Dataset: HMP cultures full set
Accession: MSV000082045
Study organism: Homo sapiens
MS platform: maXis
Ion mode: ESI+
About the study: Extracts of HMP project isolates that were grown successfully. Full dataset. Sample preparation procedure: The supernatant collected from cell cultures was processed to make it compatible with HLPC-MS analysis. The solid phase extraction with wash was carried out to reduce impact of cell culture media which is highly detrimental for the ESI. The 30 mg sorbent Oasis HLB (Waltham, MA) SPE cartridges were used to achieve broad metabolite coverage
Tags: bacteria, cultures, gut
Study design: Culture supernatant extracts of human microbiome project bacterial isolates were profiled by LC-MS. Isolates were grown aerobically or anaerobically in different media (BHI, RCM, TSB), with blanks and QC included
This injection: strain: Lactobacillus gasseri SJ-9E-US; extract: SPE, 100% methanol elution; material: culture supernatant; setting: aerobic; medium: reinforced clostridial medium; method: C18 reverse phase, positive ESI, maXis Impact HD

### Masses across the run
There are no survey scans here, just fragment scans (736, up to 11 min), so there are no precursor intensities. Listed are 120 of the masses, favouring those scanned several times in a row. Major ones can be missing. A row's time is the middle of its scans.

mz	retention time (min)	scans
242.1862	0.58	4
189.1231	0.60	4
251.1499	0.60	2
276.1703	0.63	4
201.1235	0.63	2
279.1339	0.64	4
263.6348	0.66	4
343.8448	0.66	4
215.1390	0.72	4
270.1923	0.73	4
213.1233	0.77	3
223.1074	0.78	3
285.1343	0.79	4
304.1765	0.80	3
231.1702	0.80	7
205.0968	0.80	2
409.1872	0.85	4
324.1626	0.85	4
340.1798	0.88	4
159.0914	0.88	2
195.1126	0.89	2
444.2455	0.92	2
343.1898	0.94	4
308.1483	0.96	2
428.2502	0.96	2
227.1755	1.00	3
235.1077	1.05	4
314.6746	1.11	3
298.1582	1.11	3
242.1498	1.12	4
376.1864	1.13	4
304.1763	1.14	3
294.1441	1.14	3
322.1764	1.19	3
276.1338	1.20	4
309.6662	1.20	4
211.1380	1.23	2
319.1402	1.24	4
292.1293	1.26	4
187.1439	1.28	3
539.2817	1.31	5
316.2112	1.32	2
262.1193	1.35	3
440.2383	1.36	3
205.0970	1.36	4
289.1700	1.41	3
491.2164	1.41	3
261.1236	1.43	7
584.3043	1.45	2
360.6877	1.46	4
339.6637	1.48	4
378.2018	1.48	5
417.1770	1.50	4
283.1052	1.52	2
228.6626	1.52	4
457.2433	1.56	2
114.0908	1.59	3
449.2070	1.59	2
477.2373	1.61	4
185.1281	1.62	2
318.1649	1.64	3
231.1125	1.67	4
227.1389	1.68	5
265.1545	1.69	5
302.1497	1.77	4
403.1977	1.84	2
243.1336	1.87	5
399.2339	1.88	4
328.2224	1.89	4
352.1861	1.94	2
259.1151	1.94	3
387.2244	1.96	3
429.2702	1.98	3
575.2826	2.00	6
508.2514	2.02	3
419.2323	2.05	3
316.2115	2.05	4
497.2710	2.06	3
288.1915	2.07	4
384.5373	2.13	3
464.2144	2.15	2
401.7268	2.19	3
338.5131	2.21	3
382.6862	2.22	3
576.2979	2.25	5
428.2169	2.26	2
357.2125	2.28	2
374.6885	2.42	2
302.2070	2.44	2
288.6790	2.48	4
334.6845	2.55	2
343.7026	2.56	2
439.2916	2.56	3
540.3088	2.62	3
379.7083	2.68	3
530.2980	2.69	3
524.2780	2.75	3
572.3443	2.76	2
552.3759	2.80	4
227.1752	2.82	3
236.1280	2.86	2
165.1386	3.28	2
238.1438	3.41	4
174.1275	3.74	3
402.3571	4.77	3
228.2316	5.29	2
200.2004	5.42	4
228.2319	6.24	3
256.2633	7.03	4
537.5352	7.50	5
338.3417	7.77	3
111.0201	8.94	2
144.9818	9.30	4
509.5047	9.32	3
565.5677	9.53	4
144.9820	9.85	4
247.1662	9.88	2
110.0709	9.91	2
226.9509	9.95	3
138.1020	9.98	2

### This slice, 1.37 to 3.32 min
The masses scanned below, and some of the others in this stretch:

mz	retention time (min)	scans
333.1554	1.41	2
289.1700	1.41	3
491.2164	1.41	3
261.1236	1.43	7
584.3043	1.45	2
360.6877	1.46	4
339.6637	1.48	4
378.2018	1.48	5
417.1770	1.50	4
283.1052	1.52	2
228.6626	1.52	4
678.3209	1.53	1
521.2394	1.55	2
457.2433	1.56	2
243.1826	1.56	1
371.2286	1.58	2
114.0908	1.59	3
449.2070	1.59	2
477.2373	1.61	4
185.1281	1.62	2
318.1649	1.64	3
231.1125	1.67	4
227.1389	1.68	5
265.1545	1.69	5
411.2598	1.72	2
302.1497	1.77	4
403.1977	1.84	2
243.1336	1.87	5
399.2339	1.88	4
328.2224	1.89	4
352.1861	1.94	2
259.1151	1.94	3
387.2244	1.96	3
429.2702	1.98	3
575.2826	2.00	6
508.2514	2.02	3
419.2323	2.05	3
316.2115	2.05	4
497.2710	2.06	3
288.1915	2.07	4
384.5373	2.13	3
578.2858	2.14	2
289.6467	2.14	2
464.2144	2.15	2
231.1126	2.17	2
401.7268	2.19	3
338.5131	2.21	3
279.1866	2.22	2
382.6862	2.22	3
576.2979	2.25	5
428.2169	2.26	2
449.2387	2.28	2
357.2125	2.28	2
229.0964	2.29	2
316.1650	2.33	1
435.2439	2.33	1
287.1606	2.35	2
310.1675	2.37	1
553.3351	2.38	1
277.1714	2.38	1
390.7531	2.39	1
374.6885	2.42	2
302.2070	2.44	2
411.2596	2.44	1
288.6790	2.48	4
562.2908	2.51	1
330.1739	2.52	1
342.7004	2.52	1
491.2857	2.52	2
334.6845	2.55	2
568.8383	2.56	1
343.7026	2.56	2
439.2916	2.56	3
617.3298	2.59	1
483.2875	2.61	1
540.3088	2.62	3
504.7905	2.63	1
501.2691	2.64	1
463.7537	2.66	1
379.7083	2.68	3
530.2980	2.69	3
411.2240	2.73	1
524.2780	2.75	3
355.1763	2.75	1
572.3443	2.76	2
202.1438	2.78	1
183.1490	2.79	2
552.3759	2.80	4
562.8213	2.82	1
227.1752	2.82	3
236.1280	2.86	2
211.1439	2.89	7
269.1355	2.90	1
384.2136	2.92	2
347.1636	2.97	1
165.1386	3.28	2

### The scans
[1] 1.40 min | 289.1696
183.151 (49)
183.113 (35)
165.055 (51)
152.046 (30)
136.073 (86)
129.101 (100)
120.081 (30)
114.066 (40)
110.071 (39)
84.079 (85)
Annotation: Formula: undetermined. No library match.

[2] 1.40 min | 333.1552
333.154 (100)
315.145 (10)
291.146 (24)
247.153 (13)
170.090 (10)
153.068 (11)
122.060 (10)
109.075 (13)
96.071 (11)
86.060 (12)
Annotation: Losses from the precursor: H2O to 315.145, C3H2O3 to 247.153. By mass alone: 109.075 C6H9N2+, 86.060 C4H8NO+. Ranked ion formulas (unconfirmed): C16H21N4O4+ 0.17. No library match.

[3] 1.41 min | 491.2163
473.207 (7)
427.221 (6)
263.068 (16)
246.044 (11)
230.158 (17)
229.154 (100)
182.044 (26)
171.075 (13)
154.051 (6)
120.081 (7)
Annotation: Ion C20H35N4O8S+, likely [M+H]+ of C20H34N4O8S; structure open. Likely class: Polypeptides.
Assigned peaks: 473.207 = C20H33N4O7S+ loss of H2O | 246.044 = C9H12NO5S+ | 229.154 = C11H21N2O3+ | 182.044 = C8H8NO4+ | 171.075 = C7H11N2O3+

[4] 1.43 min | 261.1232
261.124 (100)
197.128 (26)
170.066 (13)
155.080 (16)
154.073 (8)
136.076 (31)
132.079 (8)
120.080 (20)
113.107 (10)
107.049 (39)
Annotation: Tentatively cyclo(tyrosyl-prolyl), O=C1NC(Cc2ccc(O)cc2)C(=O)N2CCCC12 or a related isomer (C14H16N2O3, [M+H]+).
Assigned peaks: 261.124 = C14H17N2O3+ (precursor) | 155.080 = C7H11N2O2+ | 154.073 = C7H10N2O2+• | 136.076 = C8H10NO+ | 132.079 = C9H10N+ | 113.107 = C6H13N2+ | 107.049 = C7H7O+

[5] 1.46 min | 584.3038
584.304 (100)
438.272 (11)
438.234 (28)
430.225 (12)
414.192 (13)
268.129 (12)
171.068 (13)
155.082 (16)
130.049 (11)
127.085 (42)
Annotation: Ion C25H42N7O9+, likely [M+H]+ of C25H41N7O9; structure open. This scan alone may not settle the call.
Assigned peaks: 584.304 = C25H42N7O9+ (precursor) | 438.234 = C20H32N5O6+ | 430.225 = C13H32N7O9+ | 171.068 = C11H9NO+• | 155.082 = C7H11N2O2+ | 130.049 = C5H8NO3+ | 127.085 = C6H11N2O+

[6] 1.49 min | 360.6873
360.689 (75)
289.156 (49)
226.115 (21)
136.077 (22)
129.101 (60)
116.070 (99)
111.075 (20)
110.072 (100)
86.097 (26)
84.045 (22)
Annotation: By mass alone: 116.070 C5H10NO2+, 86.097 C5H12N+, 84.045 C4H6NO+. Often a marker: 86.097 (leucine or isoleucine immonium), 84.045 (glutamate or glutamine fragment); isomers are possible. Formula: undetermined. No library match.

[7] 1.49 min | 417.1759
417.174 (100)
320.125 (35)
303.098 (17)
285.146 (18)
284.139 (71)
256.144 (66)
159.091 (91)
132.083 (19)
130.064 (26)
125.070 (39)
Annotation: Tentatively O=C(O)CC(NC(=O)C(Cc1c[nH]c2ccccc12)NC(=O)C1CCCN1)C(=O)O or a related isomer (C20H24N4O6, [M+H]+).
Assigned peaks: 417.174 = C20H25N4O6+ (precursor) | 303.098 = C15H15N2O5+ | 284.139 = C16H18N3O2+ | 256.144 = C15H18N3O+ | 159.091 = C10H11N2+ | 130.064 = C9H8N+ | 125.070 = C6H9N2O+

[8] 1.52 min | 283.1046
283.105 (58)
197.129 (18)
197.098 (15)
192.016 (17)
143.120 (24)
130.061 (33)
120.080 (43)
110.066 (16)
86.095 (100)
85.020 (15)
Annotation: Tentatively cyclo(tyrosyl-prolyl), O=C1NC(Cc2ccc(O)cc2)C(=O)N2CCCC12 or a related isomer (C14H16N2O3, [M+Na]+). This ion alone may not settle the call.
Assigned peaks: 283.105 = C14H16N2NaO3+ (precursor) | 130.061 = C7H9NNa+ | 86.095 = C5H12N+

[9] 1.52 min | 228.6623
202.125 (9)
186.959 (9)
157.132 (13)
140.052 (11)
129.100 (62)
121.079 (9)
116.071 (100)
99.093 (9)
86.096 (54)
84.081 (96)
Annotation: Formula: undetermined. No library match.

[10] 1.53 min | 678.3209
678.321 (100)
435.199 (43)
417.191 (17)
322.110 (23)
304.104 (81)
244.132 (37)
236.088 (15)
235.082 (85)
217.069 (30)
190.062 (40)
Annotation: Tentative composition C29H44N9O10+.
Assigned peaks: 678.321 = C29H44N9O10+ (precursor) | 217.069 = C9H13O6+ | 190.062 = C9H8N3O2+

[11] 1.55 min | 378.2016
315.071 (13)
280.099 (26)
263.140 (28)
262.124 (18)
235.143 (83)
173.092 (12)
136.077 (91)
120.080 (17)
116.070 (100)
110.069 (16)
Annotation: Tentatively Val-Tyr-Pro, CC(C)C(N)C(=O)NC(Cc1ccc(O)cc1)C(=O)N1CCCC1C(=O)O or a related isomer (C19H27N3O5, [M+H]+).
Assigned peaks: 263.140 = C14H19N2O3+ | 262.124 = C18H16NO+ | 235.143 = C13H19N2O2+ | 173.092 = C7H13N2O3+ | 116.070 = C5H10NO2+
Possible structures for C19H27N3O5 [M+H]+ (probability): Val-Tyr-Pro, CC(C)C(N)C(=O)NC(Cc1ccc(O)cc1)C(=O)N1CCCC1C(=O)O, p=0.33 | Tyr-Val-Pro, CC(C)C(NC(=O)C(N)Cc1ccc(O)cc1)C(=O)N1CCCC1C(=O)O, p=0.09 | not listed, p=0.58

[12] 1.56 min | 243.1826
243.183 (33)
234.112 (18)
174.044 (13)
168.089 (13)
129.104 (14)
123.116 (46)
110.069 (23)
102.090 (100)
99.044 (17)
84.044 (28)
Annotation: By mass alone: 123.116 C9H15+, 84.044 C4H6NO+. Often a marker: 84.044 (glutamate or glutamine fragment); isomers are possible. Formula: undetermined. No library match.

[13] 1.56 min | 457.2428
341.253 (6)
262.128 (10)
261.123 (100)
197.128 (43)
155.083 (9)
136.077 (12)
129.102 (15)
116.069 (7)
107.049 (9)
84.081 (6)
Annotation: Tentatively Mabetailiamide, CC(C)C1NC(=O)C2CCCN2C(=O)C(Cc2ccc(O)cc2)NC(=O)C2CCCN2C1=O or a related isomer (C24H32N4O5, [M+H]+).
Assigned peaks: 261.123 = C14H17N2O3+ | 197.128 = C10H17N2O2+ | 107.049 = C7H7O+ | 84.081 = C5H10N+

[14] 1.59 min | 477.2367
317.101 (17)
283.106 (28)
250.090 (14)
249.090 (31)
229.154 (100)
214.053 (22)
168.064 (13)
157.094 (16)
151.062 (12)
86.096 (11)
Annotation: Ion C20H37N4O7S+, likely [M+H]+ of C20H36N4O7S; structure open.
Assigned peaks: 317.101 = C12H19N3O5S+• | 283.106 = C8H19N4O5S+ | 229.154 = C11H21N2O3+ | 214.053 = C9H12NO3S+ | 168.064 = C8H10NO3+ | 151.062 = C6H7N4O+ | 86.096 = C5H12N+

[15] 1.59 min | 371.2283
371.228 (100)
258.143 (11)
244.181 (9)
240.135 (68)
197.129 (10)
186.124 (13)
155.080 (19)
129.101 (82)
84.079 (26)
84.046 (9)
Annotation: Tentative composition C17H31N4O5+. This scan alone may not settle the call.
Assigned peaks: 371.228 = C17H31N4O5+ (precursor) | 258.143 = C11H20N3O4+ | 244.181 = C15H22N3+ | 197.129 = C10H17N2O2+ | 186.124 = C8H16N3O2+ | 155.080 = C7H11N2O2+ | 84.079 = C5H10N+

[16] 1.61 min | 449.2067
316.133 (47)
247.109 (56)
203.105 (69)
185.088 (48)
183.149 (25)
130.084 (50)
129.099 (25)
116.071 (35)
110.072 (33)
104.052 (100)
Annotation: Tentatively CSCCC(NC(=O)C(NC(=O)C(N)C(C)O)C(C)O)C(=O)N1CCCC1C(=O)O or a related isomer (C18H32N4O7S, [M+H]+).
Assigned peaks: 247.109 = C10H19N2O3S+ | 183.149 = C10H19N2O+ | 116.071 = C5H10NO2+ | 110.072 = C5H8N3+ | 104.052 = C4H10NS+

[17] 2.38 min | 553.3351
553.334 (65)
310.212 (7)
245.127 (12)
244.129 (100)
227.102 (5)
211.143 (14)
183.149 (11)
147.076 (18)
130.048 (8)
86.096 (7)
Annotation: Tentatively CC(C)CC(N)C(=O)N1CCCC1C(=O)NC(C(=O)N1CCCC1C(=O)NC(CCC(N)=O)C(=O)O)C(C)C or a related isomer (C26H44N6O7, [M+H]+).
Assigned peaks: 553.334 = C26H45N6O7+ (precursor) | 310.212 = C16H28N3O3+ | 245.127 = C14H17N2O2+ | 244.129 = C10H18N3O4+ | 211.143 = C11H19N2O2+ | 183.149 = C10H19N2O+ | 147.076 = C5H11N2O3+ | 86.096 = C5H12N+

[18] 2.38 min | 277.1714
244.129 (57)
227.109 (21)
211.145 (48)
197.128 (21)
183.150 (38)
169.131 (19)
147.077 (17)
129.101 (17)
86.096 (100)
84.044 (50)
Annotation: By mass alone: 86.096 C5H12N+. Often a marker: 86.096 (leucine or isoleucine immonium); isomers are possible. Formula: undetermined. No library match.

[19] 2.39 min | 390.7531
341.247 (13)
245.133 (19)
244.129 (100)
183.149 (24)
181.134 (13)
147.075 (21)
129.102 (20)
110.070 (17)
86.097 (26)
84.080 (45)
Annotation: By mass alone: 147.075 C5H11N2O3+, 86.097 C5H12N+, 84.080 C5H10N+. Often a marker: 86.097 (leucine or isoleucine immonium), 84.080 (lysine or pipecolate immonium); isomers are possible. Formula: undetermined. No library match.

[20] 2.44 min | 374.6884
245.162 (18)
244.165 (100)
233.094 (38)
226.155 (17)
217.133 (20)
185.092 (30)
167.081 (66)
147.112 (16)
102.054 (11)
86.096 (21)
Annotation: By mass alone: 147.112 C6H15N2O2+, 102.054 C4H8NO2+, 86.096 C5H12N+. Often a marker: 86.096 (leucine or isoleucine immonium); isomers are possible. Formula: undetermined. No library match.

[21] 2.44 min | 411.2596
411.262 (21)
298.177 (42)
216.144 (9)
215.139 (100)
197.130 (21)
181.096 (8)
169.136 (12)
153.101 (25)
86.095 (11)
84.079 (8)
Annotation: Ion C20H35N4O5+, likely [M+H]+ of C20H34N4O5; structure open.
Assigned peaks: 411.262 = C20H35N4O5+ (precursor) | 215.139 = C10H19N2O3+ | 181.096 = C9H13N2O2+ | 153.101 = C8H13N2O+

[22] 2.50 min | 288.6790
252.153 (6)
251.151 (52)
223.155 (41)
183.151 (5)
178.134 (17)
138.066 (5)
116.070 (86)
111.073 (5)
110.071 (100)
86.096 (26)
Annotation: By mass alone: 86.096 C5H12N+. Often a marker: 86.096 (leucine or isoleucine immonium); isomers are possible. Formula: undetermined. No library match.

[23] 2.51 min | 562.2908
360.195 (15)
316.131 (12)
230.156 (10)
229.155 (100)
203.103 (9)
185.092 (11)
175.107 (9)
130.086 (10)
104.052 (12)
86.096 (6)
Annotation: Ion C24H44N5O8S+, likely [M+H]+ of C24H43N5O8S; structure open.
Assigned peaks: 360.195 = C16H30N3O4S+ | 316.131 = C13H22N3O4S+ | 229.155 = C11H21N2O3+ | 203.103 = C8H15N2O4+ | 185.092 = C8H13N2O3+ | 175.107 = C7H15N2O3+ | 130.086 = C6H12NO2+ | 104.052 = C4H10NS+ | 86.096 = C5H12N+

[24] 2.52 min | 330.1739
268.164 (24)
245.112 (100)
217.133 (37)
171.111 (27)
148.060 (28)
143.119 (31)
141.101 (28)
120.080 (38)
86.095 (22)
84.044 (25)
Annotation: By mass alone: 86.095 C5H12N+, 84.044 C4H6NO+. Often a marker: 86.095 (leucine or isoleucine immonium), 84.044 (glutamate or glutamine fragment); isomers are possible. Formula: undetermined. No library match.

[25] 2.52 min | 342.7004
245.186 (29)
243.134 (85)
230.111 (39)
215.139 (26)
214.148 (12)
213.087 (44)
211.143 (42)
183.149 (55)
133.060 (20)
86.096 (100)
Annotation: By mass alone: 86.096 C5H12N+. Often a marker: 86.096 (leucine or isoleucine immonium); isomers are possible. Formula: undetermined. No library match.

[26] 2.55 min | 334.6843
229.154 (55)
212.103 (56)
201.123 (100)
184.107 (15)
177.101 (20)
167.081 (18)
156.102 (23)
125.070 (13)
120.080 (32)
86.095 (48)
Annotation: By mass alone: 86.095 C5H12N+. Often a marker: 86.095 (leucine or isoleucine immonium); isomers are possible. Formula: undetermined. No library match.

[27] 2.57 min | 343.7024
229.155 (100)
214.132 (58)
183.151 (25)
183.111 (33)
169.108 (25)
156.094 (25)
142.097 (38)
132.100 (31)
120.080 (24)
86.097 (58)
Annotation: By mass alone: 86.097 C5H12N+. Often a marker: 86.097 (leucine or isoleucine immonium); isomers are possible. Formula: undetermined. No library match.

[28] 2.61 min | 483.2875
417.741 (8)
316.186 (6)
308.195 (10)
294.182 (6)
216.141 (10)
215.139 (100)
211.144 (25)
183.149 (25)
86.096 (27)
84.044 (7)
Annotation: By mass alone: 86.096 C5H12N+, 84.044 C4H6NO+. Often a marker: 86.096 (leucine or isoleucine immonium); isomers are possible. Formula: undetermined. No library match.

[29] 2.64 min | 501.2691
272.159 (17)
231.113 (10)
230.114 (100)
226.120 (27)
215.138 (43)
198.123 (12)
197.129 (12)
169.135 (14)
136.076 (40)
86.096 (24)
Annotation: By mass alone: 86.096 C5H12N+. Often a marker: 86.096 (leucine or isoleucine immonium); isomers are possible. Formula: undetermined. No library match.

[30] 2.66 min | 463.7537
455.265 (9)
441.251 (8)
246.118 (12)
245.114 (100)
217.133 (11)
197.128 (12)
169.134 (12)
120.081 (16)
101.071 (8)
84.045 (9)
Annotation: By mass alone: 101.071 C4H9N2O+, 84.045 C4H6NO+. Formula: undetermined. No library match.

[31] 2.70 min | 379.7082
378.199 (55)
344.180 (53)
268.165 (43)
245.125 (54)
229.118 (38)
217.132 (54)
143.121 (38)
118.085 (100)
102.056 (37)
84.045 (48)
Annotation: By mass alone: 118.085 C5H12NO2+, 102.056 C4H8NO2+, 84.045 C4H6NO+. Often a marker: 84.045 (glutamate or glutamine fragment); isomers are possible. Formula: undetermined. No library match.

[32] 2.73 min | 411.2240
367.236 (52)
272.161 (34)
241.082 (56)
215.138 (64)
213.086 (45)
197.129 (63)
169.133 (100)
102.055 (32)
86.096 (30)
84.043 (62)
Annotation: Ion C19H31N4O6+, likely [M+H]+ of C19H30N4O6; structure open. This scan alone may not settle the call.
Assigned peaks: 367.236 = C18H31N4O4+ loss of CO2 | 241.082 = C10H13N2O5+ | 215.138 = C10H19N2O3+ | 213.086 = C9H13N2O4+ | 197.129 = C10H17N2O2+ | 169.133 = C9H17N2O+ | 102.055 = C4H8NO2+ | 86.096 = C5H12N+ | 84.043 = C4H6NO+

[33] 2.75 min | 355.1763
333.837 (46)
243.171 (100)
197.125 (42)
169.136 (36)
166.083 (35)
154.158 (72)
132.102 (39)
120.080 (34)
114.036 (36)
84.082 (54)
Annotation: By mass alone: 154.158 C10H20N+, 84.082 C5H10N+. Often a marker: 84.082 (lysine or pipecolate immonium); isomers are possible. Formula: undetermined. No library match.

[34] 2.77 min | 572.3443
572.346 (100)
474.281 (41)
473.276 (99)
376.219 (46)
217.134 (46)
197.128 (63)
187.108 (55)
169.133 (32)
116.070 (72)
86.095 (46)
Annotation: Tentatively CC(C)CC(NC(=O)C(Cc1ccccc1)NC(=O)C1CCCN1C(=O)C1CCCN1C(=O)C(N)C(C)C)C(=O)O or a related isomer (C30H45N5O6, [M+H]+).
Assigned peaks: 572.346 = C30H46N5O6+ (precursor) | 473.276 = C25H37N4O5+ loss of C5H9NO | 217.134 = C13H17N2O+ | 197.128 = C10H17N2O2+ | 187.108 = C8H15N2O3+ | 169.133 = C9H17N2O+ | 116.070 = C5H10NO2+ | 86.095 = C5H12N+
Possible structures for C30H45N5O6 [M+H]+ (probability): CC(C)CC(NC(=O)C(Cc1ccccc1)NC(=O)C1CCCN1C(=O)C1CCCN1C(=O)C(N)C(C)C)C(=O)O, p=0.18 | CCC(C)C(NC(=O)C(Cc1ccccc1)NC(=O)C1CCCN1C(=O)C1CCCN1C(=O)C(N)C(C)C)C(=O)O (in silico), p=0.03 | not listed, p=0.79

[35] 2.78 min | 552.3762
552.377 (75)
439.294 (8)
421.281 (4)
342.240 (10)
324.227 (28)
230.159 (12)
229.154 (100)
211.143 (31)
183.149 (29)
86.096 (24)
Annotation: Ion C28H50N5O6+, likely [M+H]+ of C28H49N5O6; structure open.
Assigned peaks: 552.377 = C28H50N5O6+ (precursor) | 439.294 = C27H39N2O3+ | 324.227 = C17H30N3O3+ | 229.154 = C11H21N2O3+ | 211.143 = C11H19N2O2+ | 183.149 = C10H19N2O+ | 86.096 = C5H12N+
Possible structures for C28H49N5O6 [M+H]+ (probability): CC(C)CC(N)C(=O)N1CCCC1C(=O)NC(CC(C)C)C(=O)N1CCCC1C(=O)NC(CC(C)C)C(=O)O, p=0.33 | CCC(C)C(N)C(=O)N1CCCC1C(=O)NC(C(=O)N1CCCC1C(=O)NC(C(=O)O)C(C)CC)C(C)CC (in silico), p=0.10 | not listed, p=0.57

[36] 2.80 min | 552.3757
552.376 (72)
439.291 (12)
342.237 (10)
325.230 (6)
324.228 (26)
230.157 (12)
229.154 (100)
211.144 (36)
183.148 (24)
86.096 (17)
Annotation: Ion C28H50N5O6+, likely [M+H]+ of C28H49N5O6; structure open.
Assigned peaks: 552.376 = C28H50N5O6+ (precursor) | 439.291 = C22H39N4O5+ | 342.237 = C17H32N3O4+ | 324.228 = C17H30N3O3+ | 229.154 = C11H21N2O3+ | 211.144 = C11H19N2O2+ | 183.148 = C10H19N2O+ | 86.096 = C5H12N+
Possible structures for C28H49N5O6 [M+H]+ (probability): CC(C)CC(N)C(=O)N1CCCC1C(=O)NC(CC(C)C)C(=O)N1CCCC1C(=O)NC(CC(C)C)C(=O)O, p=0.33 | CCC(C)C(N)C(=O)N1CCCC1C(=O)NC(C(=O)N1CCCC1C(=O)NC(C(=O)O)C(C)CC)C(C)CC (in silico), p=0.10 | not listed, p=0.57

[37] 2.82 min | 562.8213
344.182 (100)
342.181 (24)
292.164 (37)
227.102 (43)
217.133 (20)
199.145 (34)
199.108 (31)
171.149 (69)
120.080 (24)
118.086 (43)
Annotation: By mass alone: 171.149 C9H19N2O+, 118.086 C5H12NO2+. Formula: undetermined. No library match.

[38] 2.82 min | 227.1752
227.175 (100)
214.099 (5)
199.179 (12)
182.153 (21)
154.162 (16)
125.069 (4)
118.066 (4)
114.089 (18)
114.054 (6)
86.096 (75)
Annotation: Ion C12H23N2O2+, likely [M+H]+ of C12H22N2O2; structure open.
Assigned peaks: 227.175 = C12H23N2O2+ (precursor) | 199.179 = C11H23N2O+ loss of CO | 182.153 = C11H20NO+ loss of CH3NO | 125.069 = C6H9N2O+ | 118.066 = C8H8N+ | 114.054 = C5H8NO2+ | 86.096 = C5H12N+
Possible structures for C12H22N2O2 [M+H]+ (probability): Cyclo(L-leucyl-leucyl), CC(C)CC1NC(=O)C(CC(C)C)NC1=O, p=0.51 | Cyclo-(Leu-Ile), CCC(C)C1N=C(O)C(CC(C)C)N=C1O, p=0.04 | not listed, p=0.45

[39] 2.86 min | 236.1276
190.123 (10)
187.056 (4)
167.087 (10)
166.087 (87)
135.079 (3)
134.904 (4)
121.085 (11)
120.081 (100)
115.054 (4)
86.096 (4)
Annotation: Neutral formula C13H17NO3 ([M+H]+); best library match Phe-C4:0, SMILES CCCC(=O)NC(Cc1ccccc1)C(=O)O.
Assigned peaks: 190.123 = C12H16NO+ loss of CH2O2 | 166.087 = C9H12NO2+ (*NC(Cc1ccccc1)C(=O)O)

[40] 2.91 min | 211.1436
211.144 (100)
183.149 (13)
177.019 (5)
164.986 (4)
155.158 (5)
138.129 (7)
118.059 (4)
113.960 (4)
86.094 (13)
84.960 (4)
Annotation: Ion C11H19N2O2+, likely [M+H]+ of C11H18N2O2; structure open.

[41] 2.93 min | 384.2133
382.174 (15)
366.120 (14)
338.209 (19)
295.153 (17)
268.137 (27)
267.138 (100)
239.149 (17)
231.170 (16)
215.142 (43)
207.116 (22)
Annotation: Ion C18H30N3O6+, likely [M+H]+ of C18H29N3O6; structure open. This scan alone may not settle the call.
Assigned peaks: 338.209 = C17H28N3O4+ loss of CH2O2 | 295.153 = C16H23O5+ loss of C2H7N3O | 267.138 = C16H17N3O+• | 239.149 = C10H23O6+ | 231.170 = C11H23N2O3+ | 215.142 = C15H19O+ | 207.116 = C16H15+

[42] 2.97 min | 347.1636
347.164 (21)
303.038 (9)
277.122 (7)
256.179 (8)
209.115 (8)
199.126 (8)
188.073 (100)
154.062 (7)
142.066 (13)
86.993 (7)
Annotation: Formula: undetermined. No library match.

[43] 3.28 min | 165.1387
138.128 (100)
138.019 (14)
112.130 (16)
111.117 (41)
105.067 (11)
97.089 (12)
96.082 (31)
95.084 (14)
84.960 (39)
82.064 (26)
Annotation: Ion C10H17N2+, likely [M+H]+ of C10H16N2; structure open.
Assigned peaks: 138.128 = C9H16N+ loss of HCN | 111.117 = C8H15+ loss of C2H2N2 | 96.082 = C6H10N+ loss of C4H7N | 95.084 = C7H11+ loss of C3H6N2 | 82.064 = C5H8N+ loss of C5H9N
Possible structures for C10H16N2 [M+H]+ (probability): 2,5-diisocyano-2,4-dimethylhexane, [C-]#[N+]C(C)C(C)CC(C)(C)[N+]#[C-], p=0.12 | decanedinitrile, N#CCCCCCCCCC#N, p=0.07 | 1-azabicyclo[4.3.1]decane-8-carbonitrile, N#CC1CC2CCCCN(C1)C2, p=0.05 | 2,2-dimethyloctanedinitrile, CC(C)(C#N)CCCCCC#N, p=0.04 | not listed, p=0.72

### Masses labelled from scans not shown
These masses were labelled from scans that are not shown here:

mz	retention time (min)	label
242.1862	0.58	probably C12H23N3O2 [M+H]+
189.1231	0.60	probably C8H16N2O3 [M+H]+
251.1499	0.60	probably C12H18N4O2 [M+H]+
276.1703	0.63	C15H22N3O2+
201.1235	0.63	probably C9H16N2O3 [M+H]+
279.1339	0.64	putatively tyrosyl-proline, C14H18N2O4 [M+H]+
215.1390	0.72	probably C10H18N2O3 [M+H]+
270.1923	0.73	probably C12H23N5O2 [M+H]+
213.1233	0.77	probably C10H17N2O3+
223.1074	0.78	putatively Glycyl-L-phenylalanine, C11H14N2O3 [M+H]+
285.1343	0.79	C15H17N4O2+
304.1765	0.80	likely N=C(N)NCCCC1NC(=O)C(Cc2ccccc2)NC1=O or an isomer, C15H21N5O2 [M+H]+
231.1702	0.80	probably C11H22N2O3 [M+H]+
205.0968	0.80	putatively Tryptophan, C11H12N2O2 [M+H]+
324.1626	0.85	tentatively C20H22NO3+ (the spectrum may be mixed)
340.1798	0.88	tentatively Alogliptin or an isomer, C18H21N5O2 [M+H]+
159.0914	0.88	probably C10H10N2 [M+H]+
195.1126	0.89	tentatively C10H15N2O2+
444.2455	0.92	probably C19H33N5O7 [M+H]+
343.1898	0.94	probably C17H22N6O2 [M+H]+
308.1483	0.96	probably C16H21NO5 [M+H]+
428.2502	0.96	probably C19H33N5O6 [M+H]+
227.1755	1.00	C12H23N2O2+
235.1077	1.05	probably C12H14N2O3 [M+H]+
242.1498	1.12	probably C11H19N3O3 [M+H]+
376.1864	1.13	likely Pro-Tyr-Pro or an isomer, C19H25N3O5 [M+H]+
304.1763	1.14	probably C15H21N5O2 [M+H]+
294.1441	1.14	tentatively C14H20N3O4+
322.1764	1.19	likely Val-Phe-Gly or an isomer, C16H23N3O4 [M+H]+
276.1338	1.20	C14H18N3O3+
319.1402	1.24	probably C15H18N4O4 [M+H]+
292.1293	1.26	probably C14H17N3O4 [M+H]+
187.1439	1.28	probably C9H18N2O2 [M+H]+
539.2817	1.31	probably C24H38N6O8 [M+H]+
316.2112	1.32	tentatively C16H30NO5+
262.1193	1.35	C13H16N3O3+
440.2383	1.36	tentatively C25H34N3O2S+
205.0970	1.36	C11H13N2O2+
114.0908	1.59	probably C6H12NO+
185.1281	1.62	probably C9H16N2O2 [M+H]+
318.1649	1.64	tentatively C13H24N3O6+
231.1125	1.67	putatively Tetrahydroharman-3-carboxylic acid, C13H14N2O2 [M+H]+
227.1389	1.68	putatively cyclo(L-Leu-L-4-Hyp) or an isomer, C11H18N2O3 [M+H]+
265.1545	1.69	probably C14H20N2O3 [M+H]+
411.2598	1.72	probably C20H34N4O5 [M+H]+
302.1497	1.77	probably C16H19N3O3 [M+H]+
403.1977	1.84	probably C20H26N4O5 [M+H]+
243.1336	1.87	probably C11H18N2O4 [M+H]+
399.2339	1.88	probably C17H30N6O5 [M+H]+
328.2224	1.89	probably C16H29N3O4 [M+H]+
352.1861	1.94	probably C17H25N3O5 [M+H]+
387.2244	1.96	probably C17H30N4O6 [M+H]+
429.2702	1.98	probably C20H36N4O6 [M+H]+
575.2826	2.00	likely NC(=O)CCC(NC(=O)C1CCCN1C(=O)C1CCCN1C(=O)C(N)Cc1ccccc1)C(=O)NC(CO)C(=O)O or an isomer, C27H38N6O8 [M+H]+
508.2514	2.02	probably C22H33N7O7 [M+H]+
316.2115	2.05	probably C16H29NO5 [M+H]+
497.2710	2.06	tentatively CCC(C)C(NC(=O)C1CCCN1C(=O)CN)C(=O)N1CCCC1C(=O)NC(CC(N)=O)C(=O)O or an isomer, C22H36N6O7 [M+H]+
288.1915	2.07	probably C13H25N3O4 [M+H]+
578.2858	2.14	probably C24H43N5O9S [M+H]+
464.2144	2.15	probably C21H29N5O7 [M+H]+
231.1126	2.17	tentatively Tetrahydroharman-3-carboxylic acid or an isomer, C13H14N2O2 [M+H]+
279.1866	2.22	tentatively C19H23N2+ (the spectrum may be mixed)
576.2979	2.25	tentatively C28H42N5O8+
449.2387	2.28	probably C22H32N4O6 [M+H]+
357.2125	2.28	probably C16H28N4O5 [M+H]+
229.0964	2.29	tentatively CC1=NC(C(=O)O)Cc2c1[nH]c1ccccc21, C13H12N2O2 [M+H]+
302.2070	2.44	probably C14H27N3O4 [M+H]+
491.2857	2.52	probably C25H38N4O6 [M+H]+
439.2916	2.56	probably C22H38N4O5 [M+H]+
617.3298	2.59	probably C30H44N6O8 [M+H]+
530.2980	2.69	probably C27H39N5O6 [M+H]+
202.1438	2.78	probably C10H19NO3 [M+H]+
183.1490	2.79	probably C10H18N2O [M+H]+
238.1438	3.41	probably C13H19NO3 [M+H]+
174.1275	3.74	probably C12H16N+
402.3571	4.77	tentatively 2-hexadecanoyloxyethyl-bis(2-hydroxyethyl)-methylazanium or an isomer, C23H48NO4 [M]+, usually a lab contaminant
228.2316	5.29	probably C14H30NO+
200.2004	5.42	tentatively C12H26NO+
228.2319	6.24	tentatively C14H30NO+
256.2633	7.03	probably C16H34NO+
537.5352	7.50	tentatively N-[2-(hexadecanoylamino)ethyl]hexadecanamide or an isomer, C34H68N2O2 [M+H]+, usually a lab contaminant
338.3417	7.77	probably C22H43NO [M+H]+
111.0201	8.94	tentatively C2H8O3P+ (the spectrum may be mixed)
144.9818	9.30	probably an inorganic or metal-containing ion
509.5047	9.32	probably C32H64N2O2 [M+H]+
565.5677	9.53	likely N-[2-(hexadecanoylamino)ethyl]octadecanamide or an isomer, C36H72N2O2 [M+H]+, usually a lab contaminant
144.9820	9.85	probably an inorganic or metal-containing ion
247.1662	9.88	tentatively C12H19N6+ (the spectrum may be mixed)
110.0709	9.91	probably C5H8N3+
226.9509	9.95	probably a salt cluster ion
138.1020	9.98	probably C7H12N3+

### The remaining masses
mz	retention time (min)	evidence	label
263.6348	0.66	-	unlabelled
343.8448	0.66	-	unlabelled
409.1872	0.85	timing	probably [2M+H]+ of the molecule that gives 205.0968 (putatively Tryptophan)
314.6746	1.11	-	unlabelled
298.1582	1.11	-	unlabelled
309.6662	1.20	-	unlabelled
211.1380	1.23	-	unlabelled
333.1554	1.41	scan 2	unlabelled
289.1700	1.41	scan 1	unlabelled
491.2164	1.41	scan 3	probably C20H34N4O8S [M+H]+
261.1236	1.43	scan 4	tentatively cyclo(tyrosyl-prolyl) or an isomer, C14H16N2O3 [M+H]+
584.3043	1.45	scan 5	probably C25H41N7O9 [M+H]+
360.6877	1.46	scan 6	unlabelled
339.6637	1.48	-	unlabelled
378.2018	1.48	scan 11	tentatively Val-Tyr-Pro or an isomer, C19H27N3O5 [M+H]+
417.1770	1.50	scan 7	tentatively O=C(O)CC(NC(=O)C(Cc1c[nH]c2ccccc12)NC(=O)C1CCCN1)C(=O)O or an isomer, C20H24N4O6 [M+H]+
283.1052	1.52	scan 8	tentatively cyclo(tyrosyl-prolyl) or an isomer, C14H16N2O3 [M+Na]+
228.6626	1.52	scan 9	unlabelled
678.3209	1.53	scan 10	tentatively C29H44N9O10+
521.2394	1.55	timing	probably [2M+H]+ of the molecule that gives 283.1052 (tentatively cyclo(tyrosyl-prolyl) or an isomer)
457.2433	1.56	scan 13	tentatively Mabetailiamide or an isomer, C24H32N4O5 [M+H]+
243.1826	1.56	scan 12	unlabelled
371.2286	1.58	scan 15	tentatively C17H31N4O5+
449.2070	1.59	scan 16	tentatively CSCCC(NC(=O)C(NC(=O)C(N)C(C)O)C(C)O)C(=O)N1CCCC1C(=O)O or an isomer, C18H32N4O7S [M+H]+
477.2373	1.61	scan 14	probably C20H36N4O7S [M+H]+
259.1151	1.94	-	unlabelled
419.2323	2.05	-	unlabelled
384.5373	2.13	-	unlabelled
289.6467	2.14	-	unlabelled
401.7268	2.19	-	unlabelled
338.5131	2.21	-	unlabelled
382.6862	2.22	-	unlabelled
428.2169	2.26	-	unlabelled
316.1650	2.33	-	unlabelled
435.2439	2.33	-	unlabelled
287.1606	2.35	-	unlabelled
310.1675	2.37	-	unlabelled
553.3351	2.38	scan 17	tentatively CC(C)CC(N)C(=O)N1CCCC1C(=O)NC(C(=O)N1CCCC1C(=O)NC(CCC(N)=O)C(=O)O)C(C)C or an isomer, C26H44N6O7 [M+H]+
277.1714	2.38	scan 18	unlabelled
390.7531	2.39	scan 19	unlabelled
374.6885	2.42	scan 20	unlabelled
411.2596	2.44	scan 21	probably C20H34N4O5 [M+H]+
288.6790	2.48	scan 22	unlabelled
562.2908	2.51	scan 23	probably C24H43N5O8S [M+H]+
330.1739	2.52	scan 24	unlabelled
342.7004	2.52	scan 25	unlabelled
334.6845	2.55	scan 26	unlabelled
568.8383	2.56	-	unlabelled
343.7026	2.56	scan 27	unlabelled
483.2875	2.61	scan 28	unlabelled
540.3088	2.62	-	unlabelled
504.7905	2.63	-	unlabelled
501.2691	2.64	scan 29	unlabelled
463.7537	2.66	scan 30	unlabelled
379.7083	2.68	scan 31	unlabelled
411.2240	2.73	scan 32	probably C19H30N4O6 [M+H]+
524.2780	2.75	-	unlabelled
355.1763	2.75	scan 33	unlabelled
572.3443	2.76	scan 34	tentatively CC(C)CC(NC(=O)C(Cc1ccccc1)NC(=O)C1CCCN1C(=O)C1CCCN1C(=O)C(N)C(C)C)C(=O)O or an isomer, C30H45N5O6 [M+H]+
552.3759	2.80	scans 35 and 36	probably C28H49N5O6 [M+H]+
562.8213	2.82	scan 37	unlabelled
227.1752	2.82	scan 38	probably C12H22N2O2 [M+H]+
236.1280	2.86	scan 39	putatively Phe-C4:0, C13H17NO3 [M+H]+
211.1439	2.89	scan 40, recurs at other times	probably C11H18N2O2 [M+H]+ (perhaps background, or a peak's tail)
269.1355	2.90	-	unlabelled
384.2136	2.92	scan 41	probably C18H29N3O6 [M+H]+
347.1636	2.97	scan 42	unlabelled
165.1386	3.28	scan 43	probably C10H16N2 [M+H]+

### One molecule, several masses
- At 0.80 min, 2 masses probably come from one molecule, putatively Tryptophan (C11H12N2O2): 205.0968 [M+H]+ and 409.1872 [2M+H]+.
- At 1.52 min, 2 masses probably come from one molecule, tentatively cyclo(tyrosyl-prolyl) or an isomer (C14H16N2O3): 283.1052 [M+Na]+ and 521.2394 [2M+H]+.